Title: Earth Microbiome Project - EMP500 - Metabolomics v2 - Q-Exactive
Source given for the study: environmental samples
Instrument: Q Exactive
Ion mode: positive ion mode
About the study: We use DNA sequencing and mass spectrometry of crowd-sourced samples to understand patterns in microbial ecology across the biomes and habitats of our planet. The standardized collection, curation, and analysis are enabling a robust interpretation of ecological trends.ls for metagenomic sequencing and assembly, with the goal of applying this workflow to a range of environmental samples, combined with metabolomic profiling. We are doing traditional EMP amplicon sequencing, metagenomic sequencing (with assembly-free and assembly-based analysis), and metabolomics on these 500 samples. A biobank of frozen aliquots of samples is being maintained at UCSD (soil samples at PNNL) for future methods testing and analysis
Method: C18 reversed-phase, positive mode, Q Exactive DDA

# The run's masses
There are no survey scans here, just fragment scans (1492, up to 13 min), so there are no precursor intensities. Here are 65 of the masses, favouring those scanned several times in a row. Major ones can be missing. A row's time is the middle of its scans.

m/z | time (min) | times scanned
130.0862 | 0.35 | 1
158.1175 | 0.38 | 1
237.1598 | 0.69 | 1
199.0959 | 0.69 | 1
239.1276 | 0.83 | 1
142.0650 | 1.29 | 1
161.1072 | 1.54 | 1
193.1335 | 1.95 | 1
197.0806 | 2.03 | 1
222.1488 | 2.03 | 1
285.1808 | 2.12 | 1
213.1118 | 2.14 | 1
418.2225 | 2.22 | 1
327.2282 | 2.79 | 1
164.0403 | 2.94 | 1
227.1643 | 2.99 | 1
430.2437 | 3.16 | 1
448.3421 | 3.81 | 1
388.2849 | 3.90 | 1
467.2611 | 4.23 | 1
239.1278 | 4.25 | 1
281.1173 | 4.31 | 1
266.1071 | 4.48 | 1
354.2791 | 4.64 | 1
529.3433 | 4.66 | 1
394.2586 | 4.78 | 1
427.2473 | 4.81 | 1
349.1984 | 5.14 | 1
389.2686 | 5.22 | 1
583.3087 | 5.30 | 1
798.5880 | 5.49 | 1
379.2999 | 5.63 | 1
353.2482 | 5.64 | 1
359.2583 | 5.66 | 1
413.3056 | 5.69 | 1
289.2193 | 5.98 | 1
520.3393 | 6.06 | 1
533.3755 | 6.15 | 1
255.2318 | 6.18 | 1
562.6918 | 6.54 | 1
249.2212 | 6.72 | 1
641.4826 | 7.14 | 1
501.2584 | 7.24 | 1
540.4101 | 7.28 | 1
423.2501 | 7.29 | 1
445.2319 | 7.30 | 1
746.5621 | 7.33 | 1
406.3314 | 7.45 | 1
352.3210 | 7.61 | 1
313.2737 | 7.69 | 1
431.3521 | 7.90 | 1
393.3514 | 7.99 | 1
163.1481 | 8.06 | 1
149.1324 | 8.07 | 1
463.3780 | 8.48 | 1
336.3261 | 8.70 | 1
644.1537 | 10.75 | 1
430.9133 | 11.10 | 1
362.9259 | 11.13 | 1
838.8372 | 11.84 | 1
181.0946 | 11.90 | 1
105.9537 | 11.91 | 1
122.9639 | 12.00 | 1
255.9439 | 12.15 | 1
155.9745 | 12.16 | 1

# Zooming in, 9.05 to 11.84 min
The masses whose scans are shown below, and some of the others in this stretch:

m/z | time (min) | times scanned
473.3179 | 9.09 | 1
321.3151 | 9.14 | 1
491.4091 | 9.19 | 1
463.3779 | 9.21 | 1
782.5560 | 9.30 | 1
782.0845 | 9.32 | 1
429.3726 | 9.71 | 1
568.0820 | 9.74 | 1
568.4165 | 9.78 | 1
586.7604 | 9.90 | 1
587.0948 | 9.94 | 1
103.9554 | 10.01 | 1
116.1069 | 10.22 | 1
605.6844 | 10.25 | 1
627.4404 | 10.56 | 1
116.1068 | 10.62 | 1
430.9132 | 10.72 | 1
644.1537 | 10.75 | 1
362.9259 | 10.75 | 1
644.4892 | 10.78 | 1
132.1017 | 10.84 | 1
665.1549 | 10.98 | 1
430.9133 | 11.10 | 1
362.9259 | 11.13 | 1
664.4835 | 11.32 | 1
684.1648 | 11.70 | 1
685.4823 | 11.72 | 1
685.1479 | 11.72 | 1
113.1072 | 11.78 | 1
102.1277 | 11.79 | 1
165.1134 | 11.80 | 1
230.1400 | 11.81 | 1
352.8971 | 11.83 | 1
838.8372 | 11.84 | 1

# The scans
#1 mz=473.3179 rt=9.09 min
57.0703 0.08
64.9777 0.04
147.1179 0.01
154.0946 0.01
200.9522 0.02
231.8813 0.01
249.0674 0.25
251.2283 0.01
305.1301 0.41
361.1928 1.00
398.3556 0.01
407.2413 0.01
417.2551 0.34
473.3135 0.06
C29H46O3P+; most likely C29H45O3P as [M+H]+. No structure assigned. Likely class: Benzene and substituted derivatives.
Ranked candidates for C29H45O3P [M+H]+: CC(C)(C)c1ccc(OP(C)(=O)Oc2ccc(C(C)(C)C)cc2C(C)(C)C)c(C(C)(C)C)c1 (25%) | bis(2,4-ditert-butylphenyl) methyl phosphite, COP(Oc1ccc(C(C)(C)C)cc1C(C)(C)C)Oc1ccc(C(C)(C)C)cc1C(C)(C)C (14%) | Cc1cc(C(C)(C)C)c(OP(O)Oc2ccc(C(C)(C)C)cc2C(C)(C)C)c(C(C)(C)C)c1 (11%) | other (50%)
Peak formulas, by exact mass: 57.0703: C4H9+ | 249.0674: C13H14O3P+ | 305.1301: C17H22O3P+ | 361.1928: C21H30O3P+ | 417.2551: C25H38O3P+ loss of C4H8 | 473.3135: C29H46O3P+ precursor

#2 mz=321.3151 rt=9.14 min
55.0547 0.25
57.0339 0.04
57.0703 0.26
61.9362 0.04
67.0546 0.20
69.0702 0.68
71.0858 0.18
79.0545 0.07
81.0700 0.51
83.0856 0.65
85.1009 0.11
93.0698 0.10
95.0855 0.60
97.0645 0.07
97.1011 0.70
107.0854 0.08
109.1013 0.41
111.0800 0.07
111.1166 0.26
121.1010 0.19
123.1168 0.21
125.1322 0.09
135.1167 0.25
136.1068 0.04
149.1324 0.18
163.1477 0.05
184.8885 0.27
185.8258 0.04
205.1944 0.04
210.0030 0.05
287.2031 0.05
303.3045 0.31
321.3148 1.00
Composition C22H41O+; not identified further. Likely class: Fatty Acyls.
Peak formulas, by exact mass: 55.0547: C4H7+ | 57.0339: C3H5O+ | 57.0703: C4H9+ | 67.0546: C5H7+ | 69.0702: C5H9+ | 71.0858: C5H11+ | 79.0545: C6H7+ | 81.0700: C6H9+ | 83.0856: C6H11+ | 85.1009: C6H13+ | 93.0698: C7H9+ | 95.0855: C7H11+ | 97.0645: C6H9O+ | 97.1011: C7H13+ | 107.0854: C8H11+ | 109.1013: C8H13+ | 111.0800: C7H11O+ | 111.1166: C8H15+ | 123.1168: C9H15+ | 125.1322: C9H17+ | 135.1167: C10H15+ | 149.1324: C11H17+ | 163.1477: C12H19+ | 205.1944: C15H25+ | 303.3045: C22H39+ loss of H2O | 321.3148: C22H41O+ precursor

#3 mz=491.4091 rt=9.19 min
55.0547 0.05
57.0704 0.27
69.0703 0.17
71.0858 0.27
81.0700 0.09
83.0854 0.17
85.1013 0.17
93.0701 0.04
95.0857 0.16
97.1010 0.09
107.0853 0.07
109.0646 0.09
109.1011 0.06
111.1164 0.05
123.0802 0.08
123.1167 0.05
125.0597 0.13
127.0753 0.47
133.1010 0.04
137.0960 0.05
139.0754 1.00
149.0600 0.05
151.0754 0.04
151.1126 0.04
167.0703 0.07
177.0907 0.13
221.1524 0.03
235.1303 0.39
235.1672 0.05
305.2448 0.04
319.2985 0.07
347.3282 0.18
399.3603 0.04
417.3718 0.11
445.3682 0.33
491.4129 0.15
Composition C31H55O4+; not identified further.
Peak formulas, by exact mass: 55.0547: C4H7+ | 57.0704: C4H9+ | 69.0703: C5H9+ | 71.0858: C5H11+ | 81.0700: C6H9+ | 83.0854: C6H11+ | 85.1013: C6H13+ | 93.0701: C7H9+ | 95.0857: C7H11+ | 97.1010: C7H13+ | 107.0853: C8H11+ | 109.0646: C7H9O+ | 109.1011: C8H13+ | 111.1164: C8H15+ | 123.0802: C8H11O+ | 123.1167: C9H15+ | 125.0597: C7H9O2+ | 127.0753: C7H11O2+ | 137.0960: C9H13O+ | 139.0754: C8H11O2+ | 149.0600: C9H9O2+ | 151.0754: C9H11O2+ | 167.0703: C9H11O3+ | 177.0907: C11H13O2+ | 319.2985: C22H39O+ | 417.3718: C28H49O2+ loss of C3H6O2 | 445.3682: C29H49O3+ loss of C2H6O | 491.4129: C31H55O4+ precursor

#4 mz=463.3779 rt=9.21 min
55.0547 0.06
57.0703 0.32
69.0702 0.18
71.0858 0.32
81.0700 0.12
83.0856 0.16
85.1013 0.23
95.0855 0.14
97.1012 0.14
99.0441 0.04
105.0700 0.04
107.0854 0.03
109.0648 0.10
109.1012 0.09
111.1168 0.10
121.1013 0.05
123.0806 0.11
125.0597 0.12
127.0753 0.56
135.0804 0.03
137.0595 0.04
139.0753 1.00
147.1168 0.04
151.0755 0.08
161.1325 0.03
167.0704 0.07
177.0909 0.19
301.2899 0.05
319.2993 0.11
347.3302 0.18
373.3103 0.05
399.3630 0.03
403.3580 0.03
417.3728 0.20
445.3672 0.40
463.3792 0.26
Composition C29H51O4+; not identified further.
Peak formulas, by exact mass: 55.0547: C4H7+ | 57.0703: C4H9+ | 69.0702: C5H9+ | 71.0858: C5H11+ | 81.0700: C6H9+ | 83.0856: C6H11+ | 85.1013: C6H13+ | 95.0855: C7H11+ | 97.1012: C7H13+ | 109.0648: C7H9O+ | 109.1012: C8H13+ | 111.1168: C8H15+ | 123.0806: C8H11O+ | 125.0597: C7H9O2+ | 127.0753: C7H11O2+ | 137.0595: C8H9O2+ | 139.0753: C8H11O2+ | 151.0755: C9H11O2+ | 167.0704: C9H11O3+ | 177.0909: C11H13O2+ | 301.2899: C22H37+ | 319.2993: C22H39O+ | 347.3302: C24H43O+ | 373.3103: C25H41O2+ loss of C4H10O2 | 417.3728: C28H49O2+ loss of CH2O2 | 445.3672: C29H49O3+ loss of H2O | 463.3792: C29H51O4+ precursor

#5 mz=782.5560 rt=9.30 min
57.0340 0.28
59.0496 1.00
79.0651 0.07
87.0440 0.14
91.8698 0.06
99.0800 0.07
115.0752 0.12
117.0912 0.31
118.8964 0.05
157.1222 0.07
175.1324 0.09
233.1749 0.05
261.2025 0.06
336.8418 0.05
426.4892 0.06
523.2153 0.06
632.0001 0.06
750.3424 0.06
Small ions: 157.1222 C9H17O2+, 117.0912 C6H13O2+, 115.0752 C6H11O2+, 99.0800 C6H11O+, 87.0440 C4H7O2+, 59.0496 C3H7O+, 57.0340 C3H5O+. No confident formula. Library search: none.

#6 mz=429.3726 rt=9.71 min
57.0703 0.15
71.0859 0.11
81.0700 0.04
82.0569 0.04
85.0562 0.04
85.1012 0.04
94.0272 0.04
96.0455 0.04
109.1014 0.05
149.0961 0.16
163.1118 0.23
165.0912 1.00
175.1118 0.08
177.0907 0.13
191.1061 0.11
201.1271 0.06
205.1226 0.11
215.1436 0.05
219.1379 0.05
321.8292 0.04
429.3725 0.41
Composition C29H49O2+; not identified further. Likely class: Prenol lipids.
Peak formulas, by exact mass: 57.0703: C4H9+ | 71.0859: C5H11+ | 81.0700: C6H9+ | 85.1012: C6H13+ | 109.1014: C8H13+ | 149.0961: C10H13O+ | 163.1118: C11H15O+ | 165.0912: C10H13O2+ | 175.1118: C12H15O+ | 177.0907: C11H13O2+ | 191.1061: C12H15O2+ | 201.1271: C14H17O+ | 205.1226: C13H17O2+ | 215.1436: C15H19O+ | 219.1379: C14H19O2+ | 429.3725: C29H49O2+ precursor

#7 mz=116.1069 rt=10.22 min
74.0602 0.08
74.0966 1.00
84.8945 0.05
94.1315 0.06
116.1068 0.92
Composition C6H14NO+; not identified further. Likely class: Carboxylic acids and derivatives.
Peak formulas, by exact mass: 74.0602: C3H8NO+ loss of C3H6 | 74.0966: C4H12N+ loss of C2H2O | 116.1068: C6H14NO+ precursor

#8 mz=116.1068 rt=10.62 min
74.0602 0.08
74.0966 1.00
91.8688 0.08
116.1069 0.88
Composition C6H14NO+; not identified further. Likely class: Carboxylic acids and derivatives.
Peak formulas, by exact mass: 74.0602: C3H8NO+ loss of C3H6 | 74.0966: C4H12N+ loss of C2H2O | 116.1069: C6H14NO+ precursor

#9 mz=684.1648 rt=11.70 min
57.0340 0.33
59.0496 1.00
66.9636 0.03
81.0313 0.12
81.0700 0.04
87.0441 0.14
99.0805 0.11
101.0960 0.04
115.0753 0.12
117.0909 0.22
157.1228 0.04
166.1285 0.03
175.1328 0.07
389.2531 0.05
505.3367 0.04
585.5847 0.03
C22H38NO21S+ fits the precursor's mass; [M+H]+ of C22H37NO21S. Structure not assigned.
Peak formulas, by exact mass: 57.0340: C3H5O+ | 59.0496: C3H7O+ | 81.0700: C6H9+ | 87.0441: C4H7O2+ | 99.0805: C6H11O+ | 115.0753: C6H11O2+ | 117.0909: C6H13O2+ | 157.1228: C9H17O2+ | 175.1328: C9H19O3+

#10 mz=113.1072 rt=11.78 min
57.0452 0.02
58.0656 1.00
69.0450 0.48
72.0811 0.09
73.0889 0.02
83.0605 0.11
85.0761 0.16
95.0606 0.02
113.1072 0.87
C6H13N2+; most likely C6H12N2 as [M+H]+. No structure assigned. Likely class: Organonitrogen compounds.
Ranked candidates for C6H13N2 [M]+: cyanomethyl-ethyl-dimethylazanium, CC[N+](C)(C)CC#N (15%) | other (85%)
Peak formulas, by exact mass: 58.0656: C3H8N+ loss of C3H5N | 69.0450: C3H5N2+ loss of C3H8 | 72.0811: C4H10N+ loss of C2H3N | 83.0605: C4H7N2+ loss of C2H6 | 85.0761: C4H9N2+ loss of C2H4 | 113.1072: C6H13N2+ precursor

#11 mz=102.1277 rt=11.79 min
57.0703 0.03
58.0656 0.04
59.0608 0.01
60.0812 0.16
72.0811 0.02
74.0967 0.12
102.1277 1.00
Composition C6H16N+; not identified further. Likely class: Organonitrogen compounds.
Peak formulas, by exact mass: 57.0703: C4H9+ loss of C2H7N | 58.0656: C3H8N+ loss of C3H8 | 60.0812: C3H10N+ loss of C3H6 | 72.0811: C4H10N+ loss of C2H6 | 74.0967: C4H12N+ loss of C2H4 | 102.1277: C6H16N+ precursor

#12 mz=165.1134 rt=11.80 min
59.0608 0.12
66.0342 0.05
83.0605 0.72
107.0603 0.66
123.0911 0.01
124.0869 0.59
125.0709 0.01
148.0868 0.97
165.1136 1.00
Composition C8H13N4+; not identified further.
Peak formulas, by exact mass: 59.0608: C2H7N2+ | 66.0342: C4H4N+ loss of C4H9N3 | 83.0605: C4H7N2+ loss of C4H6N2 | 107.0603: C6H7N2+ loss of C2H6N2 | 124.0869: C6H10N3+ loss of C2H3N | 148.0868: C8H10N3+ loss of NH3 | 165.1136: C8H13N4+ precursor

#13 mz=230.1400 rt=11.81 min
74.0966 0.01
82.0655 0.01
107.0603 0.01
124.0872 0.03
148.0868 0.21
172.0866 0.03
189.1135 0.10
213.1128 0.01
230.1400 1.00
Composition C12H16N5+; not identified further. Likely class: Diazines.
Peak formulas, by exact mass: 74.0966: C4H12N+ | 82.0655: C5H8N+ | 107.0603: C6H7N2+ | 124.0872: C6H10N3+ | 148.0868: C8H10N3+ loss of C4H6N2 | 172.0866: C10H10N3+ loss of C2H6N2 | 189.1135: C10H13N4+ loss of C2H3N | 230.1400: C12H16N5+ precursor

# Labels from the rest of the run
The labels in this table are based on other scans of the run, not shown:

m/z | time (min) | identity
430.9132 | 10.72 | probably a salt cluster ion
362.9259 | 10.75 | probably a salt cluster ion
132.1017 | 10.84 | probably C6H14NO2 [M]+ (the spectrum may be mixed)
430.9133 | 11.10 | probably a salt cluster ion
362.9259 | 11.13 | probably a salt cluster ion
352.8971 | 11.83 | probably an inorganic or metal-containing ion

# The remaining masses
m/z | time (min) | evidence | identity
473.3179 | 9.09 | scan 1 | probably C29H45O3P [M+H]+
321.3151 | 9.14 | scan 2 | C22H41O+
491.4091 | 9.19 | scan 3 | C31H55O4+
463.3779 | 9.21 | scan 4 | C29H51O4+
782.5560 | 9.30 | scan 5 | no label
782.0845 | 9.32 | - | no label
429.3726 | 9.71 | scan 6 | C29H49O2+
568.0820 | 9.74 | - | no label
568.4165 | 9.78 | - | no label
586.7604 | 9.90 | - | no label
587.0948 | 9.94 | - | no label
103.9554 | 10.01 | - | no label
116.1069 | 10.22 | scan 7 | C6H14NO+
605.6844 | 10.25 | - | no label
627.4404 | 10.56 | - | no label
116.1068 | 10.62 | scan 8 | C6H14NO+
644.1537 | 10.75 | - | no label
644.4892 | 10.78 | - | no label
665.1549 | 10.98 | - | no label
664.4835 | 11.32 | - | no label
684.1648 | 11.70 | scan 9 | probably C22H37NO21S [M+H]+
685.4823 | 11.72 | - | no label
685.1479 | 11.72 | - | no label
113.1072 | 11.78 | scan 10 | probably C6H12N2 [M+H]+
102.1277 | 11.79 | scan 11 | C6H16N+
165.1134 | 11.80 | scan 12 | C8H13N4+
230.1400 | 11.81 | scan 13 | C12H16N5+
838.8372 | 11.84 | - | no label